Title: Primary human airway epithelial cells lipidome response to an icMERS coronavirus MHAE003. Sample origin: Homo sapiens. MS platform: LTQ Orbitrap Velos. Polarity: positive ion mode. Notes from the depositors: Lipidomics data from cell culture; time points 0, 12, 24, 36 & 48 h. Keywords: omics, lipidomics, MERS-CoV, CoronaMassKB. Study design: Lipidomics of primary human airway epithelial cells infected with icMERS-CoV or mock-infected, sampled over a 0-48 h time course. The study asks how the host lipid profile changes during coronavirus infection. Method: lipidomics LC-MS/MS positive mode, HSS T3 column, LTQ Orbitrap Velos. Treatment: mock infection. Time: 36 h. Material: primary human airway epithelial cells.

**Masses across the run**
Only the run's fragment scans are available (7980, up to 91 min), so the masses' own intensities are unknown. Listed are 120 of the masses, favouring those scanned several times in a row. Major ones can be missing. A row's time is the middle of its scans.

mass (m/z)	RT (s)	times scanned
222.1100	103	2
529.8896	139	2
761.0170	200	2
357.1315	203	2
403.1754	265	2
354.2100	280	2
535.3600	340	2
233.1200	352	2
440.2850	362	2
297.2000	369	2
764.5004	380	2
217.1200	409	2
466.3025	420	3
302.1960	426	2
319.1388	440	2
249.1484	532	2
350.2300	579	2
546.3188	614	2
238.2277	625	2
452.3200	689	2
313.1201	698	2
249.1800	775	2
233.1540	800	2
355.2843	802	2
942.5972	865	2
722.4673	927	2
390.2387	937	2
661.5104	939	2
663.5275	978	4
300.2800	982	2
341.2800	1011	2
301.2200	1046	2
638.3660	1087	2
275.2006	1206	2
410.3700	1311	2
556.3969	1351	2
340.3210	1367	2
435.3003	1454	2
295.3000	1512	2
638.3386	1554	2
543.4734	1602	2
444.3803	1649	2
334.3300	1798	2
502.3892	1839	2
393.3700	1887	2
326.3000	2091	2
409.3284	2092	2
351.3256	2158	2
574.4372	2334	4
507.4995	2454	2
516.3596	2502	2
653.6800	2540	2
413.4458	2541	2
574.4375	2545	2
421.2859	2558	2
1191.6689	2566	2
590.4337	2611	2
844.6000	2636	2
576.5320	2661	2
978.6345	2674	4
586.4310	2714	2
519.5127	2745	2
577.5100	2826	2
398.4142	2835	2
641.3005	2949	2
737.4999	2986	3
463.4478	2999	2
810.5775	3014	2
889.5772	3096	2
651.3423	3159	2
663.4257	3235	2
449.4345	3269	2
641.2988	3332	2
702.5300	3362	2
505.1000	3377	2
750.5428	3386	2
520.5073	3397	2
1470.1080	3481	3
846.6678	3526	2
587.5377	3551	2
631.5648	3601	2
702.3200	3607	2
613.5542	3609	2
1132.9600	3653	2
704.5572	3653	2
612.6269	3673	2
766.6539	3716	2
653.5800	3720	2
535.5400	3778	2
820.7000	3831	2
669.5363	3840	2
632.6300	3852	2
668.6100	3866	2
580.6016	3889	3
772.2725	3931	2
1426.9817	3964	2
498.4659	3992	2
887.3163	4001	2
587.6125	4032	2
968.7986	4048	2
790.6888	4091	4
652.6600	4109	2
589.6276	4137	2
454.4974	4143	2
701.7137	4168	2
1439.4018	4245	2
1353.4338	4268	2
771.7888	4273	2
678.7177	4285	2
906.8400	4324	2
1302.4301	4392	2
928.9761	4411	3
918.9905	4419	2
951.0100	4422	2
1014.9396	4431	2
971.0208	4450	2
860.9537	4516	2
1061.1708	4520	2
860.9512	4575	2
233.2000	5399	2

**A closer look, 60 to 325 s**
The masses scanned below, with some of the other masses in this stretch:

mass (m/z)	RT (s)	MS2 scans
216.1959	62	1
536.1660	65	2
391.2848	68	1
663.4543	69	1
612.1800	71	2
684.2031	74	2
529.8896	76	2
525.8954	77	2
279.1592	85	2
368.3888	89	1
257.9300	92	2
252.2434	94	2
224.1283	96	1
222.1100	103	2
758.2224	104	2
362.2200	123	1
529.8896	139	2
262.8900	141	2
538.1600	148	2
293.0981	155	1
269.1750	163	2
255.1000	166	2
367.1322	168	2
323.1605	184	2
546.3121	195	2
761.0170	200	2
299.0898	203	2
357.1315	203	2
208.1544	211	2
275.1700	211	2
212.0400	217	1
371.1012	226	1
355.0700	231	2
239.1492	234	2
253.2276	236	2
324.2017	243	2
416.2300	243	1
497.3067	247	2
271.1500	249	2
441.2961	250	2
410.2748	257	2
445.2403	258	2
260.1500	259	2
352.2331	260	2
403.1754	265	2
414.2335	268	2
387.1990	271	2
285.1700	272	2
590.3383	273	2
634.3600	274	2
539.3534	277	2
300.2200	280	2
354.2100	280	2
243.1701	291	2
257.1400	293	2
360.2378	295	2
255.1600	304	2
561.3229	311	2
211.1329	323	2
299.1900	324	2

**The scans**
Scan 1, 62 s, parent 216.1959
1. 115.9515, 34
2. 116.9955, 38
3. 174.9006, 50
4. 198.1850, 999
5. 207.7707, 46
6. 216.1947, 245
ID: Ion C12H26NO2+, likely [M+H]+ of C12H25NO2; structure open.
Structure candidates for C12H25NO2 [M+H]+, most likely first: butoctamide, CCCCC(CC)CNC(=O)CC(C)O 0.11 | 12-Aminododecanoic acid, NCCCCCCCCCCCC(=O)O 0.03 | other 0.86
Fragment ions: 198.1850 C12H24NO+ (loss of H2O) | 216.1947 C12H26NO2+ (precursor)

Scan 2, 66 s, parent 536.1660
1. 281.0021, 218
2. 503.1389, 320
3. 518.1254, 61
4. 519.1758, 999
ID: Reads as siloxane background ion. This scan alone may not settle the call.

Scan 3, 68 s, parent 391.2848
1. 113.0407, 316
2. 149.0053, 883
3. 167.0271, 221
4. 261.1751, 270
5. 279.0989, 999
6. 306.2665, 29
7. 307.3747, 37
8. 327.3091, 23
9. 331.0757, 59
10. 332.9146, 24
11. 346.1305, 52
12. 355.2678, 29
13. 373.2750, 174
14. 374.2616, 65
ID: Best ion formula, uncertain: C24H39O4+. This scan alone may not settle the call. Much of the strong signal is not assigned to this ion.

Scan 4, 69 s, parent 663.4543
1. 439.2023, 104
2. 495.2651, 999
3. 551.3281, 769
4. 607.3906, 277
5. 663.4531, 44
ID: Likely Tris(2,4-di-tert-butylphenyl)phosphate, CC(C)(C)c1ccc(OP(=O)(Oc2ccc(C(C)(C)C)cc2C(C)(C)C)Oc2ccc(C(C)(C)C)cc2C(C)(C)C)c(C(C)(C)C)c1 (C42H63O4P, [M+H]+). Likely class: Organic phosphoric acids and derivatives.
Structure candidates for C42H63O4P [M+H]+, most likely first: Tris(2,4-di-tert-butylphenyl)phosphate, CC(C)(C)c1ccc(OP(=O)(Oc2ccc(C(C)(C)C)cc2C(C)(C)C)Oc2ccc(C(C)(C)C)cc2C(C)(C)C)c(C(C)(C)C)c1 0.80 | tris(3,5-ditert-butylphenyl) phosphate, CC(C)(C)c1cc(OP(=O)(Oc2cc(C(C)(C)C)cc(C(C)(C)C)c2)Oc2cc(C(C)(C)C)cc(C(C)(C)C)c2)cc(C(C)(C)C)c1 0.04 | other 0.16
Fragment ions: 439.2023 C26H32O4P+ | 495.2651 C30H40O4P+ | 551.3281 C34H48O4P+ | 607.3906 C38H56O4P+ (loss of C4H8) | 663.4531 C42H64O4P+ (precursor)

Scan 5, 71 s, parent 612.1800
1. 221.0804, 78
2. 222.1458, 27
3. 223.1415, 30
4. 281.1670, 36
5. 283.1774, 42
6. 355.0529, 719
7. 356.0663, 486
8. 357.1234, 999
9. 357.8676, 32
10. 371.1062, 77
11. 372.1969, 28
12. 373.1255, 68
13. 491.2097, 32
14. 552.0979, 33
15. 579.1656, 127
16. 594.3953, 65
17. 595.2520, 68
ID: Reads as siloxane background ion. This scan alone may not settle the call.

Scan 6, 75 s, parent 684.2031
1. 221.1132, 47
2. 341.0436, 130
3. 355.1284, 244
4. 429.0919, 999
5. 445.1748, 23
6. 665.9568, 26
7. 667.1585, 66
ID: Reads as siloxane background ion. This scan alone may not settle the call.

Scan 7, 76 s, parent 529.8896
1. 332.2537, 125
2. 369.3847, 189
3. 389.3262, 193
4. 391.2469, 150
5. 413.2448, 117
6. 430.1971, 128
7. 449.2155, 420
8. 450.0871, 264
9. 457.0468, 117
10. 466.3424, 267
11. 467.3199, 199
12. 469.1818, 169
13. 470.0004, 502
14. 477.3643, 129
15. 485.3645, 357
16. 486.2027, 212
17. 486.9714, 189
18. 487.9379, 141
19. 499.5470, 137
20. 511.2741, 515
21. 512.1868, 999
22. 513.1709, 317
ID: Reads as inorganic or metal-containing ion. This scan alone may not settle the call.

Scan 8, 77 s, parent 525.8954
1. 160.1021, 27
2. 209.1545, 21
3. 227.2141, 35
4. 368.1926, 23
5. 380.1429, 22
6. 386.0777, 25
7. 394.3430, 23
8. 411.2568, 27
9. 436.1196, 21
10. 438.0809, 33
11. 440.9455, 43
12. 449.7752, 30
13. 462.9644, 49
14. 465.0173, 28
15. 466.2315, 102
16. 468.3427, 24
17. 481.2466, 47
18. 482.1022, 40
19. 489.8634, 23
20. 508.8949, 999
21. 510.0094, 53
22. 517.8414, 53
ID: Reads as inorganic or metal-containing ion. This scan alone may not settle the call.

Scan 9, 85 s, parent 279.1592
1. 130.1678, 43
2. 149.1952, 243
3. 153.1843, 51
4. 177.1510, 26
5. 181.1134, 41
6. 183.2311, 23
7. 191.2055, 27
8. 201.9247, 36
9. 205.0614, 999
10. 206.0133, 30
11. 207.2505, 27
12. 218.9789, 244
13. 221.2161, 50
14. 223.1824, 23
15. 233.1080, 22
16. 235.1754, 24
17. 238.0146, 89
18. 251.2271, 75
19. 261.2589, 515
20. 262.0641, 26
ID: The ion is C16H23O4+. This scan alone may not settle the call. Much of the strong signal is not assigned to this ion.

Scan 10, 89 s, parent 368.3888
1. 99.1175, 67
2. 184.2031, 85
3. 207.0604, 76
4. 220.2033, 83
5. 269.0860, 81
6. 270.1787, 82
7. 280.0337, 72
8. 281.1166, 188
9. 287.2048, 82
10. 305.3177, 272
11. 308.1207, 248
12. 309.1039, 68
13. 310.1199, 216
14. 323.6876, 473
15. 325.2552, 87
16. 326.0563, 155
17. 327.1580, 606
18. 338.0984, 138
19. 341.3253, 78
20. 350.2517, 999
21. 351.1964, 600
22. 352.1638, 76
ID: Best ion formula, uncertain: C24H50NO+. This scan alone may not settle the call. Much of the strong signal is not assigned to this ion.

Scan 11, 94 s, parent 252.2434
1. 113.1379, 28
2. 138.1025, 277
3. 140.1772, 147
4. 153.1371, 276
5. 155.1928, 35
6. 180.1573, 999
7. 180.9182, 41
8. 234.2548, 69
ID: Best ion formula, uncertain: C15H30N3+. This scan alone may not settle the call. Much of the strong signal is not assigned to this ion.

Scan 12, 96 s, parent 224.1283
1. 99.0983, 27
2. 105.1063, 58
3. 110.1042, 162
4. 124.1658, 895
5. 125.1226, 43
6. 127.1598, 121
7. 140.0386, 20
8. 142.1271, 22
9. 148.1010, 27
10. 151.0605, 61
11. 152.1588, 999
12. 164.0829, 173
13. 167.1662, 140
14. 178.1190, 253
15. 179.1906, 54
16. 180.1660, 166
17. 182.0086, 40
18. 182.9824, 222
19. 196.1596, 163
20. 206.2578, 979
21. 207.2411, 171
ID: Best ion formula, uncertain: C12H18NO3+. This scan alone may not settle the call. Much of the strong signal is not assigned to this ion.

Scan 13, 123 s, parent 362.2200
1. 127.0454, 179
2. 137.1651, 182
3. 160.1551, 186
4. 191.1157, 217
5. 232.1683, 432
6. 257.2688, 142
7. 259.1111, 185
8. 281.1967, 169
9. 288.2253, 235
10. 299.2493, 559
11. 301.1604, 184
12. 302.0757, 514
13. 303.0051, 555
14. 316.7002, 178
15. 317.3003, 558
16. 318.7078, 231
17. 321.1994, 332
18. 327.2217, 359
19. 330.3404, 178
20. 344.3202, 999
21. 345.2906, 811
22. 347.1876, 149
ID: By mass alone: 160.1551 C6H18N5+.

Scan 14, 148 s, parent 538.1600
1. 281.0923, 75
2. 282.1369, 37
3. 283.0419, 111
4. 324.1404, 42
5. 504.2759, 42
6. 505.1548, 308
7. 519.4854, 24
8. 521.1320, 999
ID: Precursor loses NH3 to 521.1320.

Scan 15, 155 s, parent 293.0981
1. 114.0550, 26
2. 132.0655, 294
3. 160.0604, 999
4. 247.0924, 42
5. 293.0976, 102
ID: Best structure, with high confidence: EDTA, O=C(O)CN(CCN(CC(=O)O)CC(=O)O)CC(=O)O (C10H16N2O8, [M+H]+).
Structure candidates for C10H16N2O8 [M+H]+, most likely first: EDTA, O=C(O)CN(CCN(CC(=O)O)CC(=O)O)CC(=O)O 0.94 | other 0.06
Fragment ions: 132.0655 C5H10NO3+ | 160.0604 C6H10NO4+ (piece *CCN(CC(=O)O)CC(=O)O) | 247.0924 C9H15N2O6+ (loss of CH2O2) | 293.0976 C10H17N2O8+ (precursor)

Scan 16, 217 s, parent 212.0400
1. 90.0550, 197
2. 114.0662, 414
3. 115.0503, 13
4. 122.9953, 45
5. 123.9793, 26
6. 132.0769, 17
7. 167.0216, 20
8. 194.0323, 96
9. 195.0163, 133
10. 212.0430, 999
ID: Ion C4H11N3O5P+, likely [M+H]+ of C4H10N3O5P; structure open.
Fragment ions: 90.0550 C3H8NO2+ | 114.0662 C4H8N3O+ (loss of H3PO4) | 123.9793 CH3NO4P+ (loss of C3H8N2O) | 132.0769 C4H10N3O2+ (loss of HPO3) | 167.0216 C3H8N2O4P+ (loss of CH3NO) | 194.0323 C4H9N3O4P+ (loss of H2O) | 195.0163 C4H8N2O5P+ (loss of NH3) | 212.0430 C4H11N3O5P+ (precursor)

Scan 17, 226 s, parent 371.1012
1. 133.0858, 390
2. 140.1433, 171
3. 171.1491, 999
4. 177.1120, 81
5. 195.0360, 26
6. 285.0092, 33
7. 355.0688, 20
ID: Reads as siloxane background ion. This scan alone may not settle the call.

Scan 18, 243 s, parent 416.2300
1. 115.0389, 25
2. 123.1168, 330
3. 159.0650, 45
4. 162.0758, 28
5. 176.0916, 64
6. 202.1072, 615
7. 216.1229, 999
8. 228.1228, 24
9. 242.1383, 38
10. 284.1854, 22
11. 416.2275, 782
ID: Ion C20H34NO8+, likely [M+H]+ of C20H33NO8; structure open.
Structure candidates for C20H33NO8 [M+H]+, most likely first: COC(=O)CCC(=O)OCCN1C(C)(C)CC(OC(=O)CCC(=O)O)CC1(C)C (in silico) 0.17 | other 0.83
Fragment ions: 123.1168 C9H15+ | 159.0650 C7H11O4+ | 176.0916 C7H14NO4+ | 202.1072 C9H16NO4+ | 216.1229 C10H18NO4+ | 416.2275 C20H34NO8+ (precursor)

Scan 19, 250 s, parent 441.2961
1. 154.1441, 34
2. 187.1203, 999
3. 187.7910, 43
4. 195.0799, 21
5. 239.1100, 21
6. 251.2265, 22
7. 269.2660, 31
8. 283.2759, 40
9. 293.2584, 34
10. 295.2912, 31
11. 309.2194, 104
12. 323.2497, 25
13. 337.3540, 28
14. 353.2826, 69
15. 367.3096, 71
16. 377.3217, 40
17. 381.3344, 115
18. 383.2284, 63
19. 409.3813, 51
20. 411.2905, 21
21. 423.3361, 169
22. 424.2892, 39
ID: Candidate ion formulas, none certain: C23H41N2O6+ 0.08.

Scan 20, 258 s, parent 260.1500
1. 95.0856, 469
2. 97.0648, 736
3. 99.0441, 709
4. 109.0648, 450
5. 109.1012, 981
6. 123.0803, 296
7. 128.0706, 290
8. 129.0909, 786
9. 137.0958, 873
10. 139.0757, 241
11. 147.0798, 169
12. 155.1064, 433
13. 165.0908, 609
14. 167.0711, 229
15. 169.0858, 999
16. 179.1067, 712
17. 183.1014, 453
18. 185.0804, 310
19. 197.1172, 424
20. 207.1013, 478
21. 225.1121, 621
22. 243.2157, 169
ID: The ion is C12H22NO5+.
Fragment ions: 95.0856 C7H11+ | 97.0648 C6H9O+ | 99.0441 C5H7O2+ | 109.0648 C7H9O+ | 109.1012 C8H13+ | 123.0803 C8H11O+ | 129.0909 C7H13O2+ | 137.0958 C9H13O+ | 139.0757 C8H11O2+ | 147.0798 C10H11O+ | 155.1064 C9H15O2+ | 165.0908 C10H13O2+ | 167.0711 C9H11O3+ | 169.0858 C9H13O3+ (loss of C3H9NO2) | 179.1067 C11H15O2+ | 183.1014 C10H15O3+ (loss of C2H7NO2) | 185.0804 C9H13O4+ (loss of C3H9NO) | 197.1172 C11H17O3+ (loss of CH5NO2) | 207.1013 C12H15O3+ (loss of 2 H2O + NH3) | 225.1121 C12H17O4+ (loss of H2O + NH3)

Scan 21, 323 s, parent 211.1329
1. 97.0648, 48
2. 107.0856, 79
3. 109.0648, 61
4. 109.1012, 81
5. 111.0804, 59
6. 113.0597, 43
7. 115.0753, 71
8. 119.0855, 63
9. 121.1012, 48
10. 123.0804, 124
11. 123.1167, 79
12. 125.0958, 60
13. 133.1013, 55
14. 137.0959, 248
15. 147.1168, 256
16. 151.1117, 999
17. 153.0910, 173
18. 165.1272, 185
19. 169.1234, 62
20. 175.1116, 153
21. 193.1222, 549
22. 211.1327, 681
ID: Ion C12H19O3+, likely [M+H]+ of C12H18O3; structure open.
Fragment ions: 97.0648 C6H9O+ | 107.0856 C8H11+ | 109.0648 C7H9O+ | 109.1012 C8H13+ | 111.0804 C7H11O+ | 113.0597 C6H9O2+ (loss of C6H10O) | 115.0753 C6H11O2+ (loss of C6H8O) | 119.0855 C9H11+ (loss of C3H8O3) | 121.1012 C9H13+ (loss of C3H6O3) | 123.0804 C8H11O+ (loss of C4H8O2) | 123.1167 C9H15+ (loss of C3H4O3) | 125.0958 C8H13O+ (loss of C4H6O2) | 133.1013 C10H13+ (loss of C2H6O3) | 137.0959 C9H13O+ (loss of C3H6O2) | 147.1168 C11H15+ (loss of CH2O2 + H2O) | 151.1117 C10H15O+ (loss of C2H4O2) | 153.0910 C9H13O2+ (loss of C3H6O) | 165.1272 C11H17O+ (loss of CH2O2) | 175.1116 C12H15O+ (loss of 2 H2O) | 193.1222 C12H17O2+ (loss of H2O) | 211.1327 C12H19O3+ (precursor)

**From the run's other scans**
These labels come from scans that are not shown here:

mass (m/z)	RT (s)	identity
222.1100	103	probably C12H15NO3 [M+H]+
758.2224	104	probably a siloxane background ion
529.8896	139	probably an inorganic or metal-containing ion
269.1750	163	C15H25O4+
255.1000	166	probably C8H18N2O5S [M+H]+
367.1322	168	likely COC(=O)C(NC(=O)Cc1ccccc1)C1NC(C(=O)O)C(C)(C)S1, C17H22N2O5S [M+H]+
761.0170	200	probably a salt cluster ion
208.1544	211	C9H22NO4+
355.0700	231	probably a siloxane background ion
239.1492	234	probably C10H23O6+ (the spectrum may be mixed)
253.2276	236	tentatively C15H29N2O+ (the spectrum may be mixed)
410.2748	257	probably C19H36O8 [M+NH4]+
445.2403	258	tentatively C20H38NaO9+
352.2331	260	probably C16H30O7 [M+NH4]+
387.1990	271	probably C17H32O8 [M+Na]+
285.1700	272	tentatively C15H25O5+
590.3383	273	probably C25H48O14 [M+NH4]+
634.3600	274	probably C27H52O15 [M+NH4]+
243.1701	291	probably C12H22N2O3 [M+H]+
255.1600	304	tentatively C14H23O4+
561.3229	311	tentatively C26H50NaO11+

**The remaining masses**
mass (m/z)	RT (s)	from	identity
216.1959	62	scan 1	probably C12H25NO2 [M+H]+
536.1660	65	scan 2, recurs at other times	probably a siloxane background ion (perhaps background, or a peak's tail)
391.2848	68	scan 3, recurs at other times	tentatively C24H39O4+ (the spectrum may be mixed) (perhaps background, or a peak's tail)
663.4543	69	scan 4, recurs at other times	likely Tris(2,4-di-tert-butylphenyl)phosphate, C42H63O4P [M+H]+, usually a lab contaminant (perhaps background, or a peak's tail)
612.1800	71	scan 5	probably a siloxane background ion
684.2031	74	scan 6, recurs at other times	probably a siloxane background ion (perhaps background, or a peak's tail)
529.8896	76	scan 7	probably an inorganic or metal-containing ion
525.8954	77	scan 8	probably an inorganic or metal-containing ion
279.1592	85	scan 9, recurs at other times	probably C16H23O4+ (the spectrum may be mixed) (perhaps background, or a peak's tail)
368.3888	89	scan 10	tentatively C24H50NO+ (the spectrum may be mixed)
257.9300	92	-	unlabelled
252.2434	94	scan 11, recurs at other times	tentatively C15H30N3+ (the spectrum may be mixed) (perhaps background, or a peak's tail)
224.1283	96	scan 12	tentatively C12H18NO3+ (the spectrum may be mixed)
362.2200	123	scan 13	unlabelled
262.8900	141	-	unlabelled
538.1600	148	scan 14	unlabelled
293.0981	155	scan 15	EDTA, C10H16N2O8 [M+H]+, usually a lab contaminant
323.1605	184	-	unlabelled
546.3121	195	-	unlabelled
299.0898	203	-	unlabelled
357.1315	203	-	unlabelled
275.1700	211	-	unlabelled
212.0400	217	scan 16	probably C4H10N3O5P [M+H]+
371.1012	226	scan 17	probably a siloxane background ion
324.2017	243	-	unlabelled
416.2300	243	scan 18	probably C20H33NO8 [M+H]+
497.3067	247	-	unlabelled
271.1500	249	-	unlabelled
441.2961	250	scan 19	unlabelled
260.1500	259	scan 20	C12H22NO5+
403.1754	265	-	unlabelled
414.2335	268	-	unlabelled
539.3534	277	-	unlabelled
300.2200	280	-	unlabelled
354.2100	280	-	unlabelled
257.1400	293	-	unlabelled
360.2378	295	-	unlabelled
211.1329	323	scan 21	probably C12H18O3 [M+H]+
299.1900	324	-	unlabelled